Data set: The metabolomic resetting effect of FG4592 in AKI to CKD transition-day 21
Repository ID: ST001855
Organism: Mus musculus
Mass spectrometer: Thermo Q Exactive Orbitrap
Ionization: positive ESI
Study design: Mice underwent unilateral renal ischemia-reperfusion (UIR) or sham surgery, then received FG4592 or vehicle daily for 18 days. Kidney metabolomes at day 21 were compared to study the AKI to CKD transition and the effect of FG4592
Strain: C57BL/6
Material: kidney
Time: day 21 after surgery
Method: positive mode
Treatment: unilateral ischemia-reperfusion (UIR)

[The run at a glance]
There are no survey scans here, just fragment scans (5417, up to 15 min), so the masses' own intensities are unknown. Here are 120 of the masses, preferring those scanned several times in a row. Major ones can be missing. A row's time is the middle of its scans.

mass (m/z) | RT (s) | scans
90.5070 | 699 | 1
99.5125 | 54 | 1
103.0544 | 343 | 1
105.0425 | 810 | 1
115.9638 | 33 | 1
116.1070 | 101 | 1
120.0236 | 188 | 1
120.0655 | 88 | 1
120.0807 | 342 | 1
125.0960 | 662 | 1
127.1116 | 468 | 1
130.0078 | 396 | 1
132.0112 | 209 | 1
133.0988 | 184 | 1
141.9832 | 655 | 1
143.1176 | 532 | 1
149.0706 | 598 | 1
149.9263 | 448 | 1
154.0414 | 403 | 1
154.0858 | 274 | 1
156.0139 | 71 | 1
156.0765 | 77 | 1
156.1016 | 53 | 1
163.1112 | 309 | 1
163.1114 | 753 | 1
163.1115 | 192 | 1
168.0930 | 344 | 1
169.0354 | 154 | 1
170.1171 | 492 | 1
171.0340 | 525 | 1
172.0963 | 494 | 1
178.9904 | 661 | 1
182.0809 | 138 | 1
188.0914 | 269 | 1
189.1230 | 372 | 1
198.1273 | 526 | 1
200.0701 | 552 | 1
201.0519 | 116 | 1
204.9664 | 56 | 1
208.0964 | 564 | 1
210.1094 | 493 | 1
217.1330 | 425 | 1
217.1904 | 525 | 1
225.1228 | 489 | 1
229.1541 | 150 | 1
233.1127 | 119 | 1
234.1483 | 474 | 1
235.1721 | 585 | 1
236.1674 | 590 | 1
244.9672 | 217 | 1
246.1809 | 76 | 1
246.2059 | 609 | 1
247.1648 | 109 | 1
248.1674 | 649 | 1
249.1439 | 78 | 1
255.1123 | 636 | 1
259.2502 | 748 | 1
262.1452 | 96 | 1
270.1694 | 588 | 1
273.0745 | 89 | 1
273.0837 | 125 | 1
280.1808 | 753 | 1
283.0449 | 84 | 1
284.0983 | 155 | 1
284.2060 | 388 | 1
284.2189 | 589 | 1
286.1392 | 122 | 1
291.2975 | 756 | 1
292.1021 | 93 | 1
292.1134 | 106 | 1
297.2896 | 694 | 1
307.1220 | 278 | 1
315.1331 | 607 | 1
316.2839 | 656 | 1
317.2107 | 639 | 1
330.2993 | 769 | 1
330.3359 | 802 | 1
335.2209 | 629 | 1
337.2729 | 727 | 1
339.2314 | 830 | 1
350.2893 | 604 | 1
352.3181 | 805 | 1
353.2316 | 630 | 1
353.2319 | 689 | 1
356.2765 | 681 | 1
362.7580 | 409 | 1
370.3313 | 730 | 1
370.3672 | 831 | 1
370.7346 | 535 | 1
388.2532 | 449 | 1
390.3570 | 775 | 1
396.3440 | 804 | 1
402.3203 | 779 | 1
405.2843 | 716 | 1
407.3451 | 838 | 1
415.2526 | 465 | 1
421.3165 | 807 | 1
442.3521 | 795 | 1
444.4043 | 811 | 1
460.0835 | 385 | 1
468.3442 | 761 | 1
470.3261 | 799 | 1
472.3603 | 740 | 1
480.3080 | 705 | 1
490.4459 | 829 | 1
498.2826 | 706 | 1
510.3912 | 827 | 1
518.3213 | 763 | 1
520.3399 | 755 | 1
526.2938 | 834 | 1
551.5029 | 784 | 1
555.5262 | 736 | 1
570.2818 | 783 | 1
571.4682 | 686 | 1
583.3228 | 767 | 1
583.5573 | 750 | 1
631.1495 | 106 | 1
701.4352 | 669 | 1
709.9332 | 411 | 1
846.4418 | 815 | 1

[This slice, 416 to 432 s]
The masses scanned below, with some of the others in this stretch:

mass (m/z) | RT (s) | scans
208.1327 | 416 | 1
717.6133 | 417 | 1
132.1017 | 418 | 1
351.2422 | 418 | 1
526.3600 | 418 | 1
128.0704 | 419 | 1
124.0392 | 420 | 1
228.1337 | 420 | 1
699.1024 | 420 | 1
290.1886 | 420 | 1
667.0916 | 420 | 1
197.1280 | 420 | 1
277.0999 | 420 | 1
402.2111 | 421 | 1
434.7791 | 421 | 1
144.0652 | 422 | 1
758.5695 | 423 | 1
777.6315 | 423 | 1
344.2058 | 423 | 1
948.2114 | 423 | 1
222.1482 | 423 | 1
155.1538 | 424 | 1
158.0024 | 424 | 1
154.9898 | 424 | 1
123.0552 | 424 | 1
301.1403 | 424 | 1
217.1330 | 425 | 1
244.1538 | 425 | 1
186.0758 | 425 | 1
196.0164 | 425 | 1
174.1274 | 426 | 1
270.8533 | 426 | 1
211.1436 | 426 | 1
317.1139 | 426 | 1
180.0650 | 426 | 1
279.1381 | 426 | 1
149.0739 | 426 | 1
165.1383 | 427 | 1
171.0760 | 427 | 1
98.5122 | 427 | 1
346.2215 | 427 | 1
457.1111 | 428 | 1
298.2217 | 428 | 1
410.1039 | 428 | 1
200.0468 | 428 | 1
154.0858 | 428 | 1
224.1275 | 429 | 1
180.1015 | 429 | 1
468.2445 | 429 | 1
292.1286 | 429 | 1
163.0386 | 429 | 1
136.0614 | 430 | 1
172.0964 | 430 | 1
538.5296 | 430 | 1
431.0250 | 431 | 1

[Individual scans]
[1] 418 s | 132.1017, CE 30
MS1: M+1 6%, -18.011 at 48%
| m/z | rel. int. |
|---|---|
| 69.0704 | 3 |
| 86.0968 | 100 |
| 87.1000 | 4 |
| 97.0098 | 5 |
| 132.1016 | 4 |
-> Likely formula C6H13NO2 ([M+H]+, ion C6H14NO2+). Estimated probability 0.98.
Annotated peaks:
  86.0968: C5H12N+ loss of CH2O2
  132.1016: precursor
Structure candidates for C6H13NO2 [M+H]+, most likely first:
  Leucine, CC(C)CC(N)C(=O)O 0.13
  Isoleucine, CCC(C)C(N)C(=O)O 0.06
  Norleucine, CCCCC(N)C(=O)O 0.04
  something else 0.77

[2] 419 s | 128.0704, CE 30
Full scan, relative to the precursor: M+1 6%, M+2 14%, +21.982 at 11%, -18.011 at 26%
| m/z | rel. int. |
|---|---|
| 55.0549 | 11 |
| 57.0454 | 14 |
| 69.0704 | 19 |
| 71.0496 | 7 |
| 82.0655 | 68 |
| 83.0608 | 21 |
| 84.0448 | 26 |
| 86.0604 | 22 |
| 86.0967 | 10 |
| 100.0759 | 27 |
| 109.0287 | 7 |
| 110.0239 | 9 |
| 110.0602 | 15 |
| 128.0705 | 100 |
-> Ion formula C6H10NO2+; adduct and structure open. Estimated probability 1.00.
Annotated peaks:
  55.0549: C4H7+ loss of C2H3NO2
  69.0704: C5H9+ loss of CHNO2
  71.0496: C4H7O+ loss of C2H3NO
  82.0655: C5H8N+ loss of CH2O2
  84.0448: C4H6NO+ loss of C2H4O
  86.0604: C4H8NO+ loss of C2H2O
  100.0759: C5H10NO+ loss of CO
  110.0602: C6H8NO+ loss of H2O
  128.0705: precursor

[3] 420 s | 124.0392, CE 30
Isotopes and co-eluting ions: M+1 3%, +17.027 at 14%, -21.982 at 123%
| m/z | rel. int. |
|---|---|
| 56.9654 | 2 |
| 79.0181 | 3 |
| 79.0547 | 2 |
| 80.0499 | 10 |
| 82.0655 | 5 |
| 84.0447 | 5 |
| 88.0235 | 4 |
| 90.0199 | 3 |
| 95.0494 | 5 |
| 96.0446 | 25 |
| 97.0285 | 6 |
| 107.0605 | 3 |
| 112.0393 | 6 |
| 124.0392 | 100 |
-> Ion formula C6H6NO2+; adduct and structure open. Estimated probability 1.00.
Annotated peaks:
  79.0181: C5H3O+ loss of CH3NO
  80.0499: C5H6N+ loss of CO2
  96.0446: C5H6NO+ loss of CO
  97.0285: C5H5O2+ loss of HCN
  124.0392: precursor

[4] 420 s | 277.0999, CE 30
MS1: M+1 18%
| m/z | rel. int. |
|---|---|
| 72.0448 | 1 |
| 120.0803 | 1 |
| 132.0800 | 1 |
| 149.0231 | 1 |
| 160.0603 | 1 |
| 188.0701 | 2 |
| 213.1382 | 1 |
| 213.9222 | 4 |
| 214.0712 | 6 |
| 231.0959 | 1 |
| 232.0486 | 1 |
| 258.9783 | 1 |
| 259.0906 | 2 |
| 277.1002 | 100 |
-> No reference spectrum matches. No confident formula. Precursor loses H2O to 259.0906, CH2O2 to 231.0959. Small ions: 72.0448 C3H6NO+.

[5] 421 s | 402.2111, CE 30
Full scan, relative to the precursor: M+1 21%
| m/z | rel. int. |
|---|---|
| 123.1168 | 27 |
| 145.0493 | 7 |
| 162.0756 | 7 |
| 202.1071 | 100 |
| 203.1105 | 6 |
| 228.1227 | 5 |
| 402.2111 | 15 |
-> Likely formula C19H31NO8 ([M+H]+, ion C19H32NO8+). Estimated probability 0.98.
Annotated peaks:
  123.1168: C9H15+
  145.0493: C6H9O4+
  162.0756: C6H12NO4+
  202.1071: C9H16NO4+
  228.1227: C11H18NO4+
  402.2111: precursor
Structure candidates for C19H31NO8 [M+H]+, most likely first:
  CC1(C)CC(OC(=O)CCC(=O)O)CC(C)(C)N1CCOC(=O)CCC(=O)O (in silico) 0.22
  something else 0.78

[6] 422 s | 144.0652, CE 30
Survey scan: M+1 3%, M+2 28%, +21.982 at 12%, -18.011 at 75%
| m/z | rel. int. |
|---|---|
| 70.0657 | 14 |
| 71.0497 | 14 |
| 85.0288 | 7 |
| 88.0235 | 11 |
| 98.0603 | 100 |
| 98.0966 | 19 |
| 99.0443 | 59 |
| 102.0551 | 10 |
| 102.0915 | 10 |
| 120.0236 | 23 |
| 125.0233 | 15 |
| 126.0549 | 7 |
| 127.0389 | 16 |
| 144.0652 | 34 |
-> Ion formula C6H10NO3+; adduct and structure open. Estimated probability 0.98.
Annotated peaks:
  70.0657: C4H8N+ loss of C2H2O3
  71.0497: C4H7O+ loss of C2H3NO2
  85.0288: C4H5O2+ loss of C2H5NO
  98.0603: C5H8NO+ loss of CH2O2
  99.0443: C5H7O2+ loss of CH3NO
  102.0551: C4H8NO2+ loss of C2H2O
  126.0549: C6H8NO2+ loss of H2O
  127.0389: C6H7O3+ loss of NH3
  144.0652: precursor

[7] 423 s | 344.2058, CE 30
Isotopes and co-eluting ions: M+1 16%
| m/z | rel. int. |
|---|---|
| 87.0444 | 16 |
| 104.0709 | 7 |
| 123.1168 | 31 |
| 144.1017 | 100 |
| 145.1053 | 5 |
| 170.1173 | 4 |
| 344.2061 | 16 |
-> Best ion formula, uncertain: C17H30NO6+. Estimated probability 0.50.
Annotated peaks:
  87.0444: C4H7O2+
  104.0709: C4H10NO2+
  123.1168: C9H15+
  144.1017: C7H14NO2+
  344.2061: precursor

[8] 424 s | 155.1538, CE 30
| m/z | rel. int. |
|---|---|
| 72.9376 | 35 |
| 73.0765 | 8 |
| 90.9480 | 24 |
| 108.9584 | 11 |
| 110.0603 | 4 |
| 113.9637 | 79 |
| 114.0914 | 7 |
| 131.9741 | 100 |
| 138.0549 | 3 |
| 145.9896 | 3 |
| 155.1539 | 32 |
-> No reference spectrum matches. No confident formula. Small ions: 73.0765 C3H9N2+. The spectrum may be mixed.

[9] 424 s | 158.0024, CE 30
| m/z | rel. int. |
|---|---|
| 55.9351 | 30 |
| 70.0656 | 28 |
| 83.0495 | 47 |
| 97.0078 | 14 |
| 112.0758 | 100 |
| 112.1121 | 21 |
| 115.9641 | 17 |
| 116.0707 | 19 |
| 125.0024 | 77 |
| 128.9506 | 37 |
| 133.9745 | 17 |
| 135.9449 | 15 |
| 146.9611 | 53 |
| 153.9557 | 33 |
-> Likely iron adduct ion: FeC5H10O2+. Estimated probability 0.97. The spectrum may be mixed.

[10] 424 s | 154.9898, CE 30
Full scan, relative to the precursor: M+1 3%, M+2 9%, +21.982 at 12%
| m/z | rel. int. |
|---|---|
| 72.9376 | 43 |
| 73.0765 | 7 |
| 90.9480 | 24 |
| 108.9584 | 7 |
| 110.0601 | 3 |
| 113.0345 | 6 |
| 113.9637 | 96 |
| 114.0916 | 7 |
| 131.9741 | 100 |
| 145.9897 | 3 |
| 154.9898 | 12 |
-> Reads as inorganic or metal-containing ion. Estimated probability 0.80.

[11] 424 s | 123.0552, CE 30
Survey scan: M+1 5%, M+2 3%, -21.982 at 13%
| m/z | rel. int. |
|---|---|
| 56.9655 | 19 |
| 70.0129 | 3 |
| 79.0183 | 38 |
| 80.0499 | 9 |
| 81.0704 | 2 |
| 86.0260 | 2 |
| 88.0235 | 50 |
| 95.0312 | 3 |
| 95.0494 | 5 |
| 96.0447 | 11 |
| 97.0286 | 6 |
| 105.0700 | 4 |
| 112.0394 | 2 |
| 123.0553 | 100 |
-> Likely formula C6H6N2O ([M+H]+, ion C6H7N2O+).

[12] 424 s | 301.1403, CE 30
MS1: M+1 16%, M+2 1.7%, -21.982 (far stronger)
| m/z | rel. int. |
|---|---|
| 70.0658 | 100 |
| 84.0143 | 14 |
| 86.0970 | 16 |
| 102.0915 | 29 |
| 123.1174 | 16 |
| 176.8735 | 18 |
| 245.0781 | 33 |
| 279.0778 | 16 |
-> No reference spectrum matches. No confident formula. Precursor loses C4H8 to 245.0781. Small ions: 123.1174 C9H15+, 102.0915 C5H12NO+, 86.0970 C5H12N+, 70.0658 C4H8N+. Commonly read as 86.0970 (leucine or isoleucine immonium), 70.0658 (proline immonium), though other structures fit.

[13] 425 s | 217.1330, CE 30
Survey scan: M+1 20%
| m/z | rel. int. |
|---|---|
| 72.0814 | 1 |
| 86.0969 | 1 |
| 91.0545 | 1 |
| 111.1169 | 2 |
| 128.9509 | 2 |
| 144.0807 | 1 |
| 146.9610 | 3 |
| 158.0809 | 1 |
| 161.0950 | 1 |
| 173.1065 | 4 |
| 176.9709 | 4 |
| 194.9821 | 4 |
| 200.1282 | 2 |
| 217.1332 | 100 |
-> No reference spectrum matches. No confident formula. Small ions: 144.0807 C10H10N+, 111.1169 C8H15+, 91.0545 C7H7+, 86.0969 C5H12N+, 72.0814 C4H10N+. Commonly read as 91.0545 (benzyl or tropylium), though other structures fit.

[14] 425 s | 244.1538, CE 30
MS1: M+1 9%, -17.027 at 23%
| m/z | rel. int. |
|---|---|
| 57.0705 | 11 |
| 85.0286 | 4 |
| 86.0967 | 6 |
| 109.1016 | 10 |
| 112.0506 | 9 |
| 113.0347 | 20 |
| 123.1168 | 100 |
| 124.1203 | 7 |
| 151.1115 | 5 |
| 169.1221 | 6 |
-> Ion formula C12H22NO4+; adduct and structure open. Estimated probability 0.99.
Annotated peaks:
  57.0705: C4H9+
  85.0286: C4H5O2+
  86.0967: C5H12N+
  109.1016: C8H13+
  123.1168: C9H15+
  151.1115: C10H15O+ loss of C2H7NO3
  169.1221: C10H17O2+ loss of C2H5NO2

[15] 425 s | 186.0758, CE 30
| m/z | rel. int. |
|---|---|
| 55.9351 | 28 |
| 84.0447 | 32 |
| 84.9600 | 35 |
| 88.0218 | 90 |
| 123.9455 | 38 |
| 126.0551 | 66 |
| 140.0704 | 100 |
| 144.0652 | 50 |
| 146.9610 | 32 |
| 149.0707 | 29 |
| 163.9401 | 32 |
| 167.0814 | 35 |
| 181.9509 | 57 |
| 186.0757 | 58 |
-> Ion formula C8H12NO4+; adduct and structure open. The spectrum may be mixed.

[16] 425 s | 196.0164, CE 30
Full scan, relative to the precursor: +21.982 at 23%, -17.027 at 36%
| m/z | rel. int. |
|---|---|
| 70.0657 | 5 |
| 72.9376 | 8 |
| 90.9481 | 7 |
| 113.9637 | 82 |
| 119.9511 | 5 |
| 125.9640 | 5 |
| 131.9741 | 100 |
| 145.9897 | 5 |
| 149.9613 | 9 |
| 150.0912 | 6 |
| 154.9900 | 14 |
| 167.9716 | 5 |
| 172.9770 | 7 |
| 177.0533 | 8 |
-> Reads as inorganic or metal-containing ion. Estimated probability 0.80.

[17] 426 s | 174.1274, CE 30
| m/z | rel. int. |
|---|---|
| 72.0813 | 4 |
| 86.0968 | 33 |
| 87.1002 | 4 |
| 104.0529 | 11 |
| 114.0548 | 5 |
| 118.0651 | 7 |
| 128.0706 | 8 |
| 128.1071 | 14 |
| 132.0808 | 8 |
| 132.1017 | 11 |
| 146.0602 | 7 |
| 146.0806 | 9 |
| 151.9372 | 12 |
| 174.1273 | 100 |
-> Best ion formula, uncertain: C12H16N+. The spectrum may be mixed.

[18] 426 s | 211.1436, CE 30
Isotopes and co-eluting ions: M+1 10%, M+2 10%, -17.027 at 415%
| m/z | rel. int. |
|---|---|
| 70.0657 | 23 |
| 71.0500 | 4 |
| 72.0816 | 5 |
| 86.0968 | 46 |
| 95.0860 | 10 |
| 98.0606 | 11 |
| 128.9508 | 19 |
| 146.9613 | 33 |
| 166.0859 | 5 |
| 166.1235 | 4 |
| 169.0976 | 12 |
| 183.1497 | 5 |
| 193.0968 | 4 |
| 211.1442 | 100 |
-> Best ion formula, uncertain: C11H19N2O2+. Estimated probability 0.87. Likely class: Carboxylic acids and derivatives.
Annotated peaks:
  70.0657: C4H8N+
  71.0500: C4H7O+
  72.0816: C4H10N+
  86.0968: C5H12N+
  95.0860: C7H11+
  98.0606: C5H8NO+
  166.0859: C9H12NO2+ loss of C2H7N
  166.1235: C10H16NO+ loss of CH3NO
  169.0976: C8H13N2O2+ loss of C3H6
  183.1497: C10H19N2O+ loss of CO
  211.1442: precursor

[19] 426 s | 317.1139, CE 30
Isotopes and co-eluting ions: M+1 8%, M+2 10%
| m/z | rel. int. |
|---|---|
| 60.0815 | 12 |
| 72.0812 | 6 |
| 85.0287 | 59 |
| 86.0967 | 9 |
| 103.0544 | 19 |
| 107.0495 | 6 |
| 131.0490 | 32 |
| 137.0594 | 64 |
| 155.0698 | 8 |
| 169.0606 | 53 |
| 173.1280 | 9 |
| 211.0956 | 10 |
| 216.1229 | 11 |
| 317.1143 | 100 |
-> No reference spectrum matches. No confident formula. Small ions: 169.0606 C7H9N2O3+, 107.0495 C7H7O+, 103.0544 C8H7+, 86.0967 C5H12N+, 85.0287 C4H5O2+, 72.0812 C4H10N+, 60.0815 C3H10N+. Commonly read as 85.0287 (the acylcarnitine marker), though other structures fit.

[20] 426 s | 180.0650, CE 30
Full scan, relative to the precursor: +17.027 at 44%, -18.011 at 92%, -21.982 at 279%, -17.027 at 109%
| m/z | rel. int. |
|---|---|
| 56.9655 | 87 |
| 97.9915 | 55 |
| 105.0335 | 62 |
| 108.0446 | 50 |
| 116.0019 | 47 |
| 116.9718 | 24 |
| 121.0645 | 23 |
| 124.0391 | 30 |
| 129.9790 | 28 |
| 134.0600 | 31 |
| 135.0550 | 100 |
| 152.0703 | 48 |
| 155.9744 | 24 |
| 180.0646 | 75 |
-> Likely formula C9H9NO3 ([M+H]+, ion C9H10NO3+).

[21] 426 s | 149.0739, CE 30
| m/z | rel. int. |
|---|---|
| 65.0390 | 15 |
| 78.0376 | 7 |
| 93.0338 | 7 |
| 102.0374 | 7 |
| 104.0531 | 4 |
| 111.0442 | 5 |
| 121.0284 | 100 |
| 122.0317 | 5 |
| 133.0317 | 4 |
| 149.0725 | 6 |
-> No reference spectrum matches. No confident formula. The spectrum may be mixed.

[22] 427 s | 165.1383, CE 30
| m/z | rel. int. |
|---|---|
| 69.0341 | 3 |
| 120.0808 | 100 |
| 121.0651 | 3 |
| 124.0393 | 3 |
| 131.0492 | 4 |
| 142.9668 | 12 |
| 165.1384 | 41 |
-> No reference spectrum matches. Candidate ion formulas, none certain: C10H17N2+ 0.15. Precursor loses C2H7N to 120.0808. Small ions: 120.0808 C8H10N+. Commonly read as 120.0808 (phenylalanine immonium), though other structures fit. The spectrum may be mixed.

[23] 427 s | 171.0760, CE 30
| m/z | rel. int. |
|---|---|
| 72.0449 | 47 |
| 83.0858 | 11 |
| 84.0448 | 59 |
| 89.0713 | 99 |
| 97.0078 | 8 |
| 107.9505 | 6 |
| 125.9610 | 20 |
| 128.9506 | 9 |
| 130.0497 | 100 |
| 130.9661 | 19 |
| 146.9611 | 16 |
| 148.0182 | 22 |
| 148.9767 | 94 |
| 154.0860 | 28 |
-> [M+H-H2O]+ of C7H12N2O4; best candidate, uncertain: Aceglutamide, CC(=O)NC(CCC(N)=O)C(=O)O. Estimated probability 0.55. The spectrum may be mixed.
Annotated peaks:
  72.0449: C3H6NO+ loss of C4H5NO2
  83.0858: C6H11+ loss of CN2O3
  84.0448: C4H6NO+ loss of C3H5NO2
  89.0713: C3H9N2O+ loss of C4H2O2
  130.0497: C5H8NO3+ loss of C2H3N
Structure candidates for C7H12N2O4 [M+H-H2O]+, most likely first:
  Aceglutamide, CC(=O)NC(CCC(N)=O)C(=O)O 0.55
  something else 0.45

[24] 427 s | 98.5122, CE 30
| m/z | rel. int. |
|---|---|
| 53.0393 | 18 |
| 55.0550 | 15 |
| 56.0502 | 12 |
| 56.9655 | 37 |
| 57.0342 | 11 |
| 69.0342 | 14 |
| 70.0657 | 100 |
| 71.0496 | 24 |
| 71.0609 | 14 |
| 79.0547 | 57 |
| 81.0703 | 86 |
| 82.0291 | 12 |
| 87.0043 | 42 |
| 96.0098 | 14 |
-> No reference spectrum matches. No confident formula. The spectrum may be mixed.

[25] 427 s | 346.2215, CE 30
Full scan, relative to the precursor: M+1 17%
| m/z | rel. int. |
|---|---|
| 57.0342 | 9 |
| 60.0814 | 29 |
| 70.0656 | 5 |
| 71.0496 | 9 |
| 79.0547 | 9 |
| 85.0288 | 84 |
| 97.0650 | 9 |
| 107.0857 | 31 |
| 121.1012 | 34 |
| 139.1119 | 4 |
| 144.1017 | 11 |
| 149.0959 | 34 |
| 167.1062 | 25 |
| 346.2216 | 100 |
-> [M+H]+ of CAR 10:1;O2, C17H31NO6 (rule-based lipid annotation). The places of the oxygens and of any double bond are not determined.
Annotated peaks:
  57.0342: C3H5O+
  60.0814: C3H10N+
  70.0656: C4H8N+
  71.0496: C4H7O+
  79.0547: C6H7+
  85.0288: C4H5O2+
  97.0650: C6H9O+
  107.0857: C8H11+
  121.1012: C9H13+
  139.1119: C9H15O+
  144.1017: C7H14NO2+
  149.0959: C10H13O+
  167.1062: C10H15O2+
  346.2216: precursor

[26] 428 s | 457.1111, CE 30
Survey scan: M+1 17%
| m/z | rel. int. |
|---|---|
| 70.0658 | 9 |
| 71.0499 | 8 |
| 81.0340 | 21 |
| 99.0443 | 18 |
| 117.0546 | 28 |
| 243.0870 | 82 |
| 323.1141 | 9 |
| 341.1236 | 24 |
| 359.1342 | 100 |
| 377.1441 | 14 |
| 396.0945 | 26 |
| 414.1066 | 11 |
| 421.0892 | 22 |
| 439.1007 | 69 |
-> [M+H]+, C17H21N4O9P, Cc1cc2nc3c(=O)[nH]c(=O)nc-3n(CC(O)C(O)C(O)COP(=O)(O)O)c2cc1C, flavin mononucleotide [level 2].
Annotated peaks:
  70.0658: C4H8N+
  71.0499: C4H7O+
  81.0340: C5H5O+
  99.0443: C5H7O2+
  117.0546: C5H9O3+
  243.0870: C11H15O6+
  359.1342: C17H19N4O5+ loss of H3PO4
  414.1066: C16H21N3O8P+ loss of HNCO
  439.1007: C17H20N4O8P+ loss of H2O

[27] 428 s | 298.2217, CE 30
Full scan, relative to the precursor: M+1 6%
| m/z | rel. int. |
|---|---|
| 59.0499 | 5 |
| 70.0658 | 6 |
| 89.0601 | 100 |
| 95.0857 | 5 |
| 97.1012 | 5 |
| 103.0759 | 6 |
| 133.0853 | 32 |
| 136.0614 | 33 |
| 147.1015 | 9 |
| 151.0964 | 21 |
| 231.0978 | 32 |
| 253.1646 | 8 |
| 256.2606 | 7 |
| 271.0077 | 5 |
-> Best ion formula, uncertain: C13H32NO6+. Estimated probability 0.73.
Annotated peaks:
  59.0499: C3H7O+
  89.0601: C4H9O2+
  95.0857: C7H11+
  97.1012: C7H13+
  103.0759: C5H11O2+
  133.0853: C6H13O3+
  147.1015: C7H15O3+
  151.0964: C6H15O4+
  253.1646: C11H25O6+ loss of C2H7N

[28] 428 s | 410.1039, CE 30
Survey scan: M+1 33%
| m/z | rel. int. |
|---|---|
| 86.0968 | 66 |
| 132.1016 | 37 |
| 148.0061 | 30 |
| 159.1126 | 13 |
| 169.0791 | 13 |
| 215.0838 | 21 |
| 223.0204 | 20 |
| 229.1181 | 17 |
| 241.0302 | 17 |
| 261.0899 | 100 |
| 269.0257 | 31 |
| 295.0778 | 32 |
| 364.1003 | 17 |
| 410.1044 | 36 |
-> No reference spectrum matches. No confident formula. Precursor loses CH2O2 to 364.1003. Small ions: 86.0968 C5H12N+. Commonly read as 86.0968 (leucine or isoleucine immonium), though other structures fit.

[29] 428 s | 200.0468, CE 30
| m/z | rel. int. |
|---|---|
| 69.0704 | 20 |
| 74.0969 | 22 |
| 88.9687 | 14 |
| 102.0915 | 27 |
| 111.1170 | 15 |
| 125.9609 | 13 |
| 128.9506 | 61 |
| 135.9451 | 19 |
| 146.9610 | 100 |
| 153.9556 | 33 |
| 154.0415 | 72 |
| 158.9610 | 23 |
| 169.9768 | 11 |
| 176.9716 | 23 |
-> Likely formula C9H10ClNO2 ([M+H]+, ion C9H11ClNO2+). Much of the strong signal is not assigned to this ion. The spectrum may be mixed.

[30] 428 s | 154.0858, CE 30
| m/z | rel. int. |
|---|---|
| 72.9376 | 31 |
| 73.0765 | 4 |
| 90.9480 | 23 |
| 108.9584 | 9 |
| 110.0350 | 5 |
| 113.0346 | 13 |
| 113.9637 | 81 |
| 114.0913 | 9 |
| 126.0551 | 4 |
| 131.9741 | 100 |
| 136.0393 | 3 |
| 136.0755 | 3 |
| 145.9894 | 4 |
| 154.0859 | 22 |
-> Best ion formula, uncertain: C8H12NO2+. Much of the strong signal is not assigned to this ion. The spectrum may be mixed.

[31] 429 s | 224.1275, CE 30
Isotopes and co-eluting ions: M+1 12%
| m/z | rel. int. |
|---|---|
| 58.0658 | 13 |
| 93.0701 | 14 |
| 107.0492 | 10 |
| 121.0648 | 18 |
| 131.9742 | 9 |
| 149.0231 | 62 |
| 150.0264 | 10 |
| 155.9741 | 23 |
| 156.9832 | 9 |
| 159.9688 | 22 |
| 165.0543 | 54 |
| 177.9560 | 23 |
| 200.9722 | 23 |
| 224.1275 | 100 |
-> Best ion formula, uncertain: C12H18NO3+.

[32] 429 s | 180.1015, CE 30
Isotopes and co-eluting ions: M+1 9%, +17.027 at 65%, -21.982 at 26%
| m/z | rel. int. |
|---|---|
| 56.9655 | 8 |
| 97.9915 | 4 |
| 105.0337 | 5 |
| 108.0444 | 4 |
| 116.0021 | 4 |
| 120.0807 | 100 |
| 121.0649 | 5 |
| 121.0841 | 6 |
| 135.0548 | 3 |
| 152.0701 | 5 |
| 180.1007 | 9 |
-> [M+H]+ of C10H13NO2; best candidate, uncertain: Methyl l-phenylalaninate, COC(=O)C(N)Cc1ccccc1. Estimated probability 0.59.
Annotated peaks:
  105.0337: C7H5O+ loss of C3H9NO
  120.0807: C8H10N+ loss of C2H4O2
  121.0649: C8H9O+ loss of C2H5NO
  152.0701: C8H10NO2+ loss of C2H4
  180.1007: precursor
Structure candidates for C10H13NO2 [M+H]+, most likely first:
  Methyl l-phenylalaninate, COC(=O)C(N)Cc1ccccc1 0.59
  something else 0.41

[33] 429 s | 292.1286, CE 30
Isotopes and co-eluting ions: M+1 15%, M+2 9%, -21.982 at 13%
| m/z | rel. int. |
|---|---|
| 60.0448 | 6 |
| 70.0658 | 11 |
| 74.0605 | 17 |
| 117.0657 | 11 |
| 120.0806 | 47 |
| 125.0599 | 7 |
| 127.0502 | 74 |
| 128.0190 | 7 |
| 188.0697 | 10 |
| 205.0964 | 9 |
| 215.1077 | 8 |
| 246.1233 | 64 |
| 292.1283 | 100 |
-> Likely formula C14H17N3O4 ([M+H]+, ion C14H18N3O4+). Estimated probability 0.80.
Annotated peaks:
  60.0448: C2H6NO+
  70.0658: C4H8N+
  74.0605: C3H8NO+
  117.0657: C4H9N2O2+
  120.0806: C8H10N+
  125.0599: C7H9O2+
  127.0502: C5H7N2O2+
  246.1233: C13H16N3O2+ loss of CH2O2
  292.1283: precursor

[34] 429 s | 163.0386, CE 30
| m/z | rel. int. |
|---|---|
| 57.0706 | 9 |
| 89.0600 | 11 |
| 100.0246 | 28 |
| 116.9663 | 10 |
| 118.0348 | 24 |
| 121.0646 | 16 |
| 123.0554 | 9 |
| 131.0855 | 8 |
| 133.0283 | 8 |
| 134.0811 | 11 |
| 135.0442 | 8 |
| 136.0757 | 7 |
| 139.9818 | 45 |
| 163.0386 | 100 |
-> Best ion formula, uncertain: C9H7O3+. This ion alone may not settle the call. The spectrum may be mixed.

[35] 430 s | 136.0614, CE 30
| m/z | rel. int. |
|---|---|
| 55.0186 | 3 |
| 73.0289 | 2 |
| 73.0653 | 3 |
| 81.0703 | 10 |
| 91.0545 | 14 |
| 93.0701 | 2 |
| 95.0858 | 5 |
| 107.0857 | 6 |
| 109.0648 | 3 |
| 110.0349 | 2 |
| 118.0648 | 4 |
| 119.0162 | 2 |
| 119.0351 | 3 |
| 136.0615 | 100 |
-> Best ion formula, uncertain: C5H6N5+. The spectrum may be mixed.

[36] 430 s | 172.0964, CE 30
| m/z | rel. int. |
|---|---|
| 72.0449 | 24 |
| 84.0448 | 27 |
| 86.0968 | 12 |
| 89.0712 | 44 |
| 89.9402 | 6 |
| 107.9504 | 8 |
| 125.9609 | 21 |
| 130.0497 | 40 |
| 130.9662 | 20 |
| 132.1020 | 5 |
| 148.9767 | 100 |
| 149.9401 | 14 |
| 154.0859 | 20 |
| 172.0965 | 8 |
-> Ion formula C8H14NO3+; adduct and structure open. This scan alone may not settle the call. The spectrum may be mixed.

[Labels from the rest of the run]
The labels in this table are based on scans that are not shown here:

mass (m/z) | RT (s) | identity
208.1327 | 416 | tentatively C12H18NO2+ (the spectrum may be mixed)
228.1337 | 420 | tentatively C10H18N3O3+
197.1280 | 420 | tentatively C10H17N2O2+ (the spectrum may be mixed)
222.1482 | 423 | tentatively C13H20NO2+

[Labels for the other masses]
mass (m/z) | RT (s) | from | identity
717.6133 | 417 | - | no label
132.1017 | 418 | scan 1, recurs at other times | probably C6H13NO2 [M+H]+ (perhaps background, or a peak's tail)
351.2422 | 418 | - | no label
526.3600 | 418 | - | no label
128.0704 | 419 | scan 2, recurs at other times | C6H10NO2+ (perhaps background, or a peak's tail)
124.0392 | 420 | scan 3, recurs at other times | C6H6NO2+ (perhaps background, or a peak's tail)
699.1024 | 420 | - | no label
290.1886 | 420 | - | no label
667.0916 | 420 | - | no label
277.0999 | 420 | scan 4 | no label
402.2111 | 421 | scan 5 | probably C19H31NO8 [M+H]+
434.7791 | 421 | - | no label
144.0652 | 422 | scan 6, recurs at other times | C6H10NO3+ (perhaps background, or a peak's tail)
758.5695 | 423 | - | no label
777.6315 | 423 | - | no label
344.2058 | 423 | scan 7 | tentatively C17H30NO6+
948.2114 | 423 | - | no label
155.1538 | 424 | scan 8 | no label
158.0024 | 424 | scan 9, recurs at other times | probably an iron adduct ion (perhaps background, or a peak's tail)
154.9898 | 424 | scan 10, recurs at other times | probably an inorganic or metal-containing ion (perhaps background, or a peak's tail)
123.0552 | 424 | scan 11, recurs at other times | probably C6H6N2O [M+H]+ (perhaps background, or a peak's tail)
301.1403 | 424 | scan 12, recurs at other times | no label (perhaps background, or a peak's tail)
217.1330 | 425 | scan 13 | no label
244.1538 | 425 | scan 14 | C12H22NO4+
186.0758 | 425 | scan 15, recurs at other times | probably C8H12NO4+ (the spectrum may be mixed) (perhaps background, or a peak's tail)
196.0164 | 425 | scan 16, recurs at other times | probably an inorganic or metal-containing ion (perhaps background, or a peak's tail)
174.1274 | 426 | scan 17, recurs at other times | tentatively C12H16N+ (the spectrum may be mixed) (perhaps background, or a peak's tail)
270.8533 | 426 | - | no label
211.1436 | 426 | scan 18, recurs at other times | tentatively C11H19N2O2+ (perhaps background, or a peak's tail)
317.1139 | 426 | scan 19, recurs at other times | no label (perhaps background, or a peak's tail)
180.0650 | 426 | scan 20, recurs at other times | probably C9H9NO3 [M+H]+ (perhaps background, or a peak's tail)
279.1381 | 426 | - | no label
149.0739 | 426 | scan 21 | no label
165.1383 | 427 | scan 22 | no label
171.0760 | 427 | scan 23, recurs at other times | tentatively Aceglutamide, C7H12N2O4 [M+H-H2O]+ (the spectrum may be mixed) (perhaps background, or a peak's tail)
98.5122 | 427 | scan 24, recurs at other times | no label (perhaps background, or a peak's tail)
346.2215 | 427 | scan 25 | CAR 10:1;O2, C17H31NO6 [M+H]+
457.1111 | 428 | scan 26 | putatively flavin mononucleotide, C17H21N4O9P [M+H]+
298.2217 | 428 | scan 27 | tentatively C13H32NO6+
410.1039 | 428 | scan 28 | no label
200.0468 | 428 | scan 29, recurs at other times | probably C9H10ClNO2 [M+H]+ (the spectrum may be mixed) (perhaps background, or a peak's tail)
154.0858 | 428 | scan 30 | tentatively C8H12NO2+ (the spectrum may be mixed)
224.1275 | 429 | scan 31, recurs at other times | tentatively C12H18NO3+ (perhaps background, or a peak's tail)
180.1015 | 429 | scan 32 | tentatively Methyl l-phenylalaninate, C10H13NO2 [M+H]+
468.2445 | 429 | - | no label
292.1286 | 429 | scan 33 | probably C14H17N3O4 [M+H]+
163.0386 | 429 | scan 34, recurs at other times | tentatively C9H7O3+ (the spectrum may be mixed) (perhaps background, or a peak's tail)
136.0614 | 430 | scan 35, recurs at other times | tentatively C5H6N5+ (the spectrum may be mixed) (perhaps background, or a peak's tail)
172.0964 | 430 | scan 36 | probably C8H14NO3+ (the spectrum may be mixed)
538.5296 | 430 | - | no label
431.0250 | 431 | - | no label